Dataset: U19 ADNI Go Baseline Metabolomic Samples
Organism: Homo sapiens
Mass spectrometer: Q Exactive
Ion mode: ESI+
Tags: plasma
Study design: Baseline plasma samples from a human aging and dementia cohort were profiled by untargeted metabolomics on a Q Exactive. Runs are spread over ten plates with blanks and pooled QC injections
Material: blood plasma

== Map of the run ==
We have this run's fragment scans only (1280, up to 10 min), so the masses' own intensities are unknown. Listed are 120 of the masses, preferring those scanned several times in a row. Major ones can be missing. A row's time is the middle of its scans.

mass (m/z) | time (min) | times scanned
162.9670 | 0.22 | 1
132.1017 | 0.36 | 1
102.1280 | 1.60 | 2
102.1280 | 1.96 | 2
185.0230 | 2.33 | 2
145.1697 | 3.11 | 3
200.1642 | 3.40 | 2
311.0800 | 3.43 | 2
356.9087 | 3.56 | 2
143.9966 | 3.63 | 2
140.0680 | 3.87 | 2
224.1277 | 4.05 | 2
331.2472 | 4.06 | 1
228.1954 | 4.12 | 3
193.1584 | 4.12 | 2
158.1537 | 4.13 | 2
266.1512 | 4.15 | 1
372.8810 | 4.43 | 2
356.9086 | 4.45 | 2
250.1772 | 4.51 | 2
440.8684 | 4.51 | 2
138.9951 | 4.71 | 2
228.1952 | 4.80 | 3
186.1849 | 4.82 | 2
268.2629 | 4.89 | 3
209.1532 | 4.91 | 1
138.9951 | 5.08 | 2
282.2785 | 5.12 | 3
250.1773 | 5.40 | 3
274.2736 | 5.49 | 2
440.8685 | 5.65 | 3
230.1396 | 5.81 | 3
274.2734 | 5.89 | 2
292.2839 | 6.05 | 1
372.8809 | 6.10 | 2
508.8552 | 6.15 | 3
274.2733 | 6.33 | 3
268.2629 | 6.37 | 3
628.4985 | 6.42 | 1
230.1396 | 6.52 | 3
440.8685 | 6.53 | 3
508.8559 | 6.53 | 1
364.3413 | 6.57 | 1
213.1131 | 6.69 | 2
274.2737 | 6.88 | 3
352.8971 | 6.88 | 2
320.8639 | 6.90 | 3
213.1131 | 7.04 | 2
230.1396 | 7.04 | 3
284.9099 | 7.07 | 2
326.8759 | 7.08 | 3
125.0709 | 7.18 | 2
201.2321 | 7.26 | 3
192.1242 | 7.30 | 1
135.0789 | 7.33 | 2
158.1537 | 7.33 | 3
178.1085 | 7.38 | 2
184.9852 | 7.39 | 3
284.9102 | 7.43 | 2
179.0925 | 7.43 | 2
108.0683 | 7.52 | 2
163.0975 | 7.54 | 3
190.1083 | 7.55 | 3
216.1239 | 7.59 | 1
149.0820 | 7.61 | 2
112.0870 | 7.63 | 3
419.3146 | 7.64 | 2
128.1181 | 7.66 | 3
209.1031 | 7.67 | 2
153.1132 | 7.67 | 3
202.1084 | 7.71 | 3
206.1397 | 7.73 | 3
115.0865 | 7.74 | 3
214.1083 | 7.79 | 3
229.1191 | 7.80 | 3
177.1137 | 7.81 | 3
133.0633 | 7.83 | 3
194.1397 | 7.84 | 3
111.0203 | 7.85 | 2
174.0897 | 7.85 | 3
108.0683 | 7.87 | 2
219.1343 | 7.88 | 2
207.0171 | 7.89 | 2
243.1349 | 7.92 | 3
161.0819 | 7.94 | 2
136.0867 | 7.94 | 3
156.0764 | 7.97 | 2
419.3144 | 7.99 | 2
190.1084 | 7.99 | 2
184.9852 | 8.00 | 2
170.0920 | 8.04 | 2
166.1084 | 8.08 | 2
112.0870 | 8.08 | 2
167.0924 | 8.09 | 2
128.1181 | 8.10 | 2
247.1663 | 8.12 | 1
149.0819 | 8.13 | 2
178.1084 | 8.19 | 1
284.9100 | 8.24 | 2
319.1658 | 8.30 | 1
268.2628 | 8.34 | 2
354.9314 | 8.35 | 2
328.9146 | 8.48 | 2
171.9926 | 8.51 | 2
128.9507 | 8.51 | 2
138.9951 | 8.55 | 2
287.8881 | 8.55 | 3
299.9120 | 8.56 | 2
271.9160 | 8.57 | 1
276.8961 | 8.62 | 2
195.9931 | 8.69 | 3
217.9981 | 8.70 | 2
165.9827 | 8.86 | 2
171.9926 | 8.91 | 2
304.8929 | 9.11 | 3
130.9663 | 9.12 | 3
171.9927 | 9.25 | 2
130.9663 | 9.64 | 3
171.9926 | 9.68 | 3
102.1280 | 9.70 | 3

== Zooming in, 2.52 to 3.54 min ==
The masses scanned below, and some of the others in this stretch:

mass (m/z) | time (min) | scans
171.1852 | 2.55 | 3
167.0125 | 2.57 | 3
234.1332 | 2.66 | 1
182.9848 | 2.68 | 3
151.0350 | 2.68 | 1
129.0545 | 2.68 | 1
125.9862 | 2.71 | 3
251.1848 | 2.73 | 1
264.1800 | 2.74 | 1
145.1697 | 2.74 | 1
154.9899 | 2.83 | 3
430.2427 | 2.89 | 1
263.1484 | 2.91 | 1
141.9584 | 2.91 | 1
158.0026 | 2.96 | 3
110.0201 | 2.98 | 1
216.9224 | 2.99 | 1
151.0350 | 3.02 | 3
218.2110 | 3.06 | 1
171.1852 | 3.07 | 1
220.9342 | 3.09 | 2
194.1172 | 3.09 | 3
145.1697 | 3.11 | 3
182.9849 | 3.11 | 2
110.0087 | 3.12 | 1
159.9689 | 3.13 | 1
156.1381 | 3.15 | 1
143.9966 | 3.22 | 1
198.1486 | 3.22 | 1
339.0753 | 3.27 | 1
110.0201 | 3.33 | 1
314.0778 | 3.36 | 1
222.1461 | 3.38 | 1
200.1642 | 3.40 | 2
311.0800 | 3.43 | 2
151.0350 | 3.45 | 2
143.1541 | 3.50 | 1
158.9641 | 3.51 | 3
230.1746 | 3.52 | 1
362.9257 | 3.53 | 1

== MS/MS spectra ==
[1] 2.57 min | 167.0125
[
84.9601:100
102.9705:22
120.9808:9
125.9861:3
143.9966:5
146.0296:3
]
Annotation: Likely inorganic or metal-containing ion.

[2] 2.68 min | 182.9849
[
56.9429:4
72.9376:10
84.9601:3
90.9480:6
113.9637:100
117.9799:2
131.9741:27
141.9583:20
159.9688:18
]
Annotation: Likely inorganic or metal-containing ion.

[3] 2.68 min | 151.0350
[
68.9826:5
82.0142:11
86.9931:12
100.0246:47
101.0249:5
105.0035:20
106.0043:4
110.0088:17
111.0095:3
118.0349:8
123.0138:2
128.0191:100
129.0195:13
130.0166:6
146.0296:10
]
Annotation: Reads as magnesium adduct ion (MgC5H7N2O2+).

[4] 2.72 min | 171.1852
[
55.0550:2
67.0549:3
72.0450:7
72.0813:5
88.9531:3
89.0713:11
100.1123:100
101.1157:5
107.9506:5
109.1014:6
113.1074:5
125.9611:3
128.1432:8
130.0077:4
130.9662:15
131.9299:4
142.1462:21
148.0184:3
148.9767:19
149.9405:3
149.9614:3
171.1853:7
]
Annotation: Likely formula C10H22N2 ([M+H]+, ion C10H23N2+).
Peak formulas, by exact mass: 72.0813 C4H10N+; 100.1123 C6H14N+; 113.1074 C6H13N2+; 128.1432 C8H18N+; 171.1853 C10H23N2+ (precursor)
Ranked candidates for C10H22N2 [M+H]+: N,N,N',N'-tetraethylethene-1,2-diamine, CCN(C=CN(CC)CC)CC: 0.17; something else: 0.83

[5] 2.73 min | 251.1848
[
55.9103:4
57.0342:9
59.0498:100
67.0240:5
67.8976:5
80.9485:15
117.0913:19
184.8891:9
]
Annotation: Tentatively Tetrapropylene glycol, CC(O)COC(C)COC(C)COC(C)CO (C12H26O5, [M+H]+). Class: Organooxygen compounds.
Peak formulas, by exact mass: 57.0342 C3H5O+; 59.0498 C3H7O+; 117.0913 C6H13O2+
Ranked candidates for C12H26O5 [M+H]+: Tetrapropylene glycol, CC(O)COC(C)COC(C)COC(C)CO: 0.50; CC(O)COC(C)COCC(C)OCC(C)O: 0.05; 1-[2-[2-(2-hydroxypropoxy)propoxy]propoxy]propan-2-ol, CC(O)COCC(C)OCC(C)OCC(C)O: 0.05; CC(O)COCC(C)OC(C)COCC(C)O: 0.05; something else: 0.35

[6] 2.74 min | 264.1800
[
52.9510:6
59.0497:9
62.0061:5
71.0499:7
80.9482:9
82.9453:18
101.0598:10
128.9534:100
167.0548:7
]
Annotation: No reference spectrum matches. No formula scored well. Small ions: 101.0598 C5H9O2+, 59.0497 C3H7O+.

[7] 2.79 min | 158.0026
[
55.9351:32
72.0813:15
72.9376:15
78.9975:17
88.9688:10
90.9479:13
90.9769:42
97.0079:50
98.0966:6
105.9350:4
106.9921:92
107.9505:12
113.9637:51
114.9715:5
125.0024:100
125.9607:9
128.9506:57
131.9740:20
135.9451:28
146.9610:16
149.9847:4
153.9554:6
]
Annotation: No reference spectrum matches. No formula scored well.

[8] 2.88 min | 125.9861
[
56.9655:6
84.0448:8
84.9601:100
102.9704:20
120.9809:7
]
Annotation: Reads as calcium adduct ion (CaC3H4NO2+).

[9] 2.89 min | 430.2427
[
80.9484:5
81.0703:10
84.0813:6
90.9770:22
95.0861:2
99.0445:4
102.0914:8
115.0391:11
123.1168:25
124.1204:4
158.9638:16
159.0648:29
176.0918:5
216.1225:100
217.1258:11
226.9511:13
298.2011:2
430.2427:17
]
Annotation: [M+H]+ of C21H35NO8, probably COC(=O)CCC(=O)OCCN1C(C)(C)CC(OC(=O)CCC(=O)OC)CC1(C)C.
Peak formulas, by exact mass: 81.0703 C6H9+; 84.0813 C5H10N+ tetrahydropyridinium (piperidine type); 99.0445 C5H7O2+; 102.0914 C5H12NO+; 115.0391 C5H7O3+ (piece *C(=O)CCC(=O)OC); 123.1168 C9H15+; 159.0648 C7H11O4+ (piece *CCOC(=O)CCC(=O)OC); 176.0918 C7H14NO4+; 216.1225 C10H18NO4+; 430.2427 C21H36NO8+ (precursor)
Ranked candidates for C21H35NO8 [M+H]+: COC(=O)CCC(=O)OCCN1C(C)(C)CC(OC(=O)CCC(=O)OC)CC1(C)C: 0.76; something else: 0.24

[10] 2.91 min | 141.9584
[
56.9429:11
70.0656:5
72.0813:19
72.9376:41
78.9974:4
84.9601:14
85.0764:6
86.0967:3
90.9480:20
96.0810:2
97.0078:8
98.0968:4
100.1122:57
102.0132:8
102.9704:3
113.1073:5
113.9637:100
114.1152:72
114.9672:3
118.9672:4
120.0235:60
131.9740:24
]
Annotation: Likely inorganic or metal-containing ion.

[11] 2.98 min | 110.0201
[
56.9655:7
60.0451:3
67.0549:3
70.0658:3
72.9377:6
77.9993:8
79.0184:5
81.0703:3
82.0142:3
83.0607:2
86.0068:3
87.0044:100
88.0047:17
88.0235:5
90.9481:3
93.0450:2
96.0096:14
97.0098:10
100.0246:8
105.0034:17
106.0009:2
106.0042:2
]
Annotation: Likely inorganic or metal-containing ion.

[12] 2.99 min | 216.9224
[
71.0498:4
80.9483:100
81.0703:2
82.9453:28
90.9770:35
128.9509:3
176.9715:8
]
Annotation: Reads as salt cluster ion (C2O2ClF3Na3+).

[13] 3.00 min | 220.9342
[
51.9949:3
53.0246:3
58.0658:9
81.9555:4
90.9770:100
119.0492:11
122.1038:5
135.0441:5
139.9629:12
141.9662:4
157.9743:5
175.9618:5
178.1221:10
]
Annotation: Likely inorganic or metal-containing ion. This scan alone may not settle the call.

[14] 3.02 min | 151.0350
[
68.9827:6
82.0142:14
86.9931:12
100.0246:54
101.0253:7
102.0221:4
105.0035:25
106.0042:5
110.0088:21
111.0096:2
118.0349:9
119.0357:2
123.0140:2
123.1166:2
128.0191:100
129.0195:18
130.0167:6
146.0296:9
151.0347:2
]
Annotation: Reads as magnesium adduct ion (MgC5H7N2O2+).

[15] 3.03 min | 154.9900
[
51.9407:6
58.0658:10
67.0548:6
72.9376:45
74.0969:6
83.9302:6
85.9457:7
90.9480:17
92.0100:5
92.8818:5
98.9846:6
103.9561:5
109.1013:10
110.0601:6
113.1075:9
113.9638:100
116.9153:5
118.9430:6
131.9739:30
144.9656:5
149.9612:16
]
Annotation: Likely inorganic or metal-containing ion.

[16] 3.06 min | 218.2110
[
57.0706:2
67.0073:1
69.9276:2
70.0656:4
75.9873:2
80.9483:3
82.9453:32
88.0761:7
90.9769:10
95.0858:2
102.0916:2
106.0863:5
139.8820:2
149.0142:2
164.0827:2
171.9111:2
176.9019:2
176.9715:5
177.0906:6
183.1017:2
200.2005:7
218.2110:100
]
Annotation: Ion formula C12H28NO2+; adduct and structure open.

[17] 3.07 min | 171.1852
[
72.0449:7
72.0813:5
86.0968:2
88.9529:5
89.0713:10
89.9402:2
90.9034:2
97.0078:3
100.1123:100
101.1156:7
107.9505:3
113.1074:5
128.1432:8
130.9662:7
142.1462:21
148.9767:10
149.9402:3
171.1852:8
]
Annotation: Likely formula C10H22N2 ([M+H]+, ion C10H23N2+).
Peak formulas, by exact mass: 72.0813 C4H10N+; 100.1123 C6H14N+; 113.1074 C6H13N2+; 128.1432 C8H18N+; 171.1852 C10H23N2+ (precursor)
Ranked candidates for C10H22N2 [M+H]+: N,N,N',N'-tetraethylethene-1,2-diamine, CCN(C=CN(CC)CC)CC: 0.17; something else: 0.83

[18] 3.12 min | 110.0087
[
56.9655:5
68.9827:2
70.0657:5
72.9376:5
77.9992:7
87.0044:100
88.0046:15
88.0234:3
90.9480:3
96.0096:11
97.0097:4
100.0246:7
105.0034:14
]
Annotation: Reads as magnesium adduct ion (MgC3H4NO2+).

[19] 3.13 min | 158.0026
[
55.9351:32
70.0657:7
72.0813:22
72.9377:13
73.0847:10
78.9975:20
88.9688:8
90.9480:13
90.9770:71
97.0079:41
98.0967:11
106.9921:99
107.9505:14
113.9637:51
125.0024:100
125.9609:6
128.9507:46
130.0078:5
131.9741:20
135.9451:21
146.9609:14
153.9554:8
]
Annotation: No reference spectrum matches. No formula scored well.

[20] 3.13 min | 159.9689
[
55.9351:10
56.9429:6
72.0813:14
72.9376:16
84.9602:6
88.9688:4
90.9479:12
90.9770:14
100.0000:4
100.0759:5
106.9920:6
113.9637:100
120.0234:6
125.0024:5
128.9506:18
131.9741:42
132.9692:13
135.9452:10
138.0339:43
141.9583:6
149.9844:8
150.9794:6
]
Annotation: Likely inorganic or metal-containing ion.

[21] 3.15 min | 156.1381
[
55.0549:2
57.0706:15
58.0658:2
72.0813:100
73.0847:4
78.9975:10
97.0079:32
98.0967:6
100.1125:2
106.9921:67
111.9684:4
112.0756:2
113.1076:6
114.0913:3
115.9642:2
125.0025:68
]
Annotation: Likely formula C9H17NO ([M+H]+, ion C9H18NO+). Some main peaks are unassigned, so the spectrum may be mixed.

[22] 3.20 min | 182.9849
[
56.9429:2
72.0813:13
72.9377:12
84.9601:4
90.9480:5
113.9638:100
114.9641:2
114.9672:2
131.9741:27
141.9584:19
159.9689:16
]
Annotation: Likely inorganic or metal-containing ion.

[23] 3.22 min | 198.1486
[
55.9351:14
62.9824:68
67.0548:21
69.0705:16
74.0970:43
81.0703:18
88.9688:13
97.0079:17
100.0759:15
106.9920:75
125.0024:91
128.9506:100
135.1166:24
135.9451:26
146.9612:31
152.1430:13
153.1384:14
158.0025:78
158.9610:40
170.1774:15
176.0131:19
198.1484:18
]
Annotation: Ion formula probably C11H20NO2+. This scan alone may not settle the call. Some main peaks are unassigned, so the spectrum may be mixed.

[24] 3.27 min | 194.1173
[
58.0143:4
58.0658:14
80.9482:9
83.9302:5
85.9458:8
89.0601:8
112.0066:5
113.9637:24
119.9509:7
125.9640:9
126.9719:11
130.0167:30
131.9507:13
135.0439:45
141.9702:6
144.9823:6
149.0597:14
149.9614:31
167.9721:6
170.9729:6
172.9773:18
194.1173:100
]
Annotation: Ion formula C11H16NO2+; adduct and structure open. This scan alone may not settle the call.

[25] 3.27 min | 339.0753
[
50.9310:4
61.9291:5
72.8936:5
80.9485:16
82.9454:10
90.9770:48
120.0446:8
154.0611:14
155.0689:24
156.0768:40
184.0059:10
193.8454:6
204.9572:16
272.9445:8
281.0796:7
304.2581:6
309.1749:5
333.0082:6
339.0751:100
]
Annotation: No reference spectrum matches. No formula scored well. Small ions: 156.0768 C6H10N3O2+, 154.0611 C6H8N3O2+.

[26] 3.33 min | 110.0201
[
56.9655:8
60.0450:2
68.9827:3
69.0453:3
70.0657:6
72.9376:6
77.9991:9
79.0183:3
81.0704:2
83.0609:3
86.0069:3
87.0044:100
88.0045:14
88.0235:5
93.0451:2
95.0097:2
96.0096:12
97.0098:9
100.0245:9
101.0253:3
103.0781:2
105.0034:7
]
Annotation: Likely inorganic or metal-containing ion. This scan alone may not settle the call.

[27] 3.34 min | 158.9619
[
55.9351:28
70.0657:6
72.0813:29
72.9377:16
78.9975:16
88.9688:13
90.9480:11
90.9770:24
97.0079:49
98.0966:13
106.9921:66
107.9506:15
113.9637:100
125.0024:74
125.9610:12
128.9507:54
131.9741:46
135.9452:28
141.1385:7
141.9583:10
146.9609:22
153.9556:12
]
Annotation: Likely salt cluster ion.

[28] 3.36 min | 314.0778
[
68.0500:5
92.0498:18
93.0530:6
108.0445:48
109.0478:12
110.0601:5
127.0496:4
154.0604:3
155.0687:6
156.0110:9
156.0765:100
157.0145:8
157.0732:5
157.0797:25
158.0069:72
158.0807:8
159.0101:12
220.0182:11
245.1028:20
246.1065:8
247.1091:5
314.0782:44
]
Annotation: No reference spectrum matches. No formula scored well. Small ions: 156.0765 C6H10N3O2+, 110.0601 C6H8NO+, 108.0445 C6H6NO+, 92.0498 C6H6N+, 68.0500 C4H6N+.

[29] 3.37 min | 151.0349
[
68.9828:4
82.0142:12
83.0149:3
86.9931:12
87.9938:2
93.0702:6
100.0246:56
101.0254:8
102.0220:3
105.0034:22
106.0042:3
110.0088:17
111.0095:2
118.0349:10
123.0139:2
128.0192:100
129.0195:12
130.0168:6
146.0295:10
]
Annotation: Reads as magnesium adduct ion (MgC5H7N2O2+).

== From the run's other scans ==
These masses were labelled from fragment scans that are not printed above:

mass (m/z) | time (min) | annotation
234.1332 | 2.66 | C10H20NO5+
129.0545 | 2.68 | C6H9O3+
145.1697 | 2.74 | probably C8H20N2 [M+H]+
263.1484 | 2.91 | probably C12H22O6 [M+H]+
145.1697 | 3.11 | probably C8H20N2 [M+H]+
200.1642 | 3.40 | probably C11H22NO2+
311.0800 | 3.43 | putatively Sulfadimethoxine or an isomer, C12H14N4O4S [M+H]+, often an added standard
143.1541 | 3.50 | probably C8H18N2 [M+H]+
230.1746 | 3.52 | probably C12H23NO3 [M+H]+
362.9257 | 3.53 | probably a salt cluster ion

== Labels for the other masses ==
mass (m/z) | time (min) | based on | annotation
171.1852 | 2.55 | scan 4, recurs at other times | probably C10H22N2 [M+H]+ (perhaps background, or a peak's tail)
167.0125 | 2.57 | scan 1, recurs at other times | probably an inorganic or metal-containing ion (perhaps background, or a peak's tail)
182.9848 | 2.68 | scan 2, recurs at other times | probably an inorganic or metal-containing ion (perhaps background, or a peak's tail)
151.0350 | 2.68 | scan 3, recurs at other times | probably a magnesium adduct ion (perhaps background, or a peak's tail)
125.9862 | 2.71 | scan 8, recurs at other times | probably a calcium adduct ion (perhaps background, or a peak's tail)
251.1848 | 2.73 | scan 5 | tentatively Tetrapropylene glycol, C12H26O5 [M+H]+, usually a lab contaminant
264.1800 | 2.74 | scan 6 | unknown
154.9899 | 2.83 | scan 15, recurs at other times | probably an inorganic or metal-containing ion (perhaps background, or a peak's tail)
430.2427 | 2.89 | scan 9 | likely COC(=O)CCC(=O)OCCN1C(C)(C)CC(OC(=O)CCC(=O)OC)CC1(C)C, C21H35NO8 [M+H]+, usually a lab contaminant
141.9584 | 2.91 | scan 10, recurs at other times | probably an inorganic or metal-containing ion (perhaps background, or a peak's tail)
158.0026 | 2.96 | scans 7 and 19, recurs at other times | unknown (perhaps background, or a peak's tail)
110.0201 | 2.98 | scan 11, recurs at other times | probably an inorganic or metal-containing ion (perhaps background, or a peak's tail)
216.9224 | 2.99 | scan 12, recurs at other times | probably a salt cluster ion (perhaps background, or a peak's tail)
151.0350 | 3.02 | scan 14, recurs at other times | probably a magnesium adduct ion (perhaps background, or a peak's tail)
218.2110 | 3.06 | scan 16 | probably C12H28NO2+
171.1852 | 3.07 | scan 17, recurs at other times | probably C10H22N2 [M+H]+ (perhaps background, or a peak's tail)
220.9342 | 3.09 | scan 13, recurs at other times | probably an inorganic or metal-containing ion (perhaps background, or a peak's tail)
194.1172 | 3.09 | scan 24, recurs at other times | probably C11H16NO2+ (perhaps background, or a peak's tail)
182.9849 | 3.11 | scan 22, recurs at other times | probably an inorganic or metal-containing ion (perhaps background, or a peak's tail)
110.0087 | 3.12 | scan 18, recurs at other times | probably a magnesium adduct ion (perhaps background, or a peak's tail)
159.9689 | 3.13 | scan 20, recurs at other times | probably an inorganic or metal-containing ion (perhaps background, or a peak's tail)
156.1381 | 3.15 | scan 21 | probably C9H17NO [M+H]+ (the spectrum may be mixed)
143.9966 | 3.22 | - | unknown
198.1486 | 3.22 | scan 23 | tentatively C11H20NO2+ (the spectrum may be mixed)
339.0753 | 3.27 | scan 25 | unknown
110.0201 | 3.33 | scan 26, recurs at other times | probably an inorganic or metal-containing ion (perhaps background, or a peak's tail)
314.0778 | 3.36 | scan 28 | unknown
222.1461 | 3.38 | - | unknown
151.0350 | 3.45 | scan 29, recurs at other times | probably a magnesium adduct ion (perhaps background, or a peak's tail)
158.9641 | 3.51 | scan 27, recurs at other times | probably a salt cluster ion (perhaps background, or a peak's tail)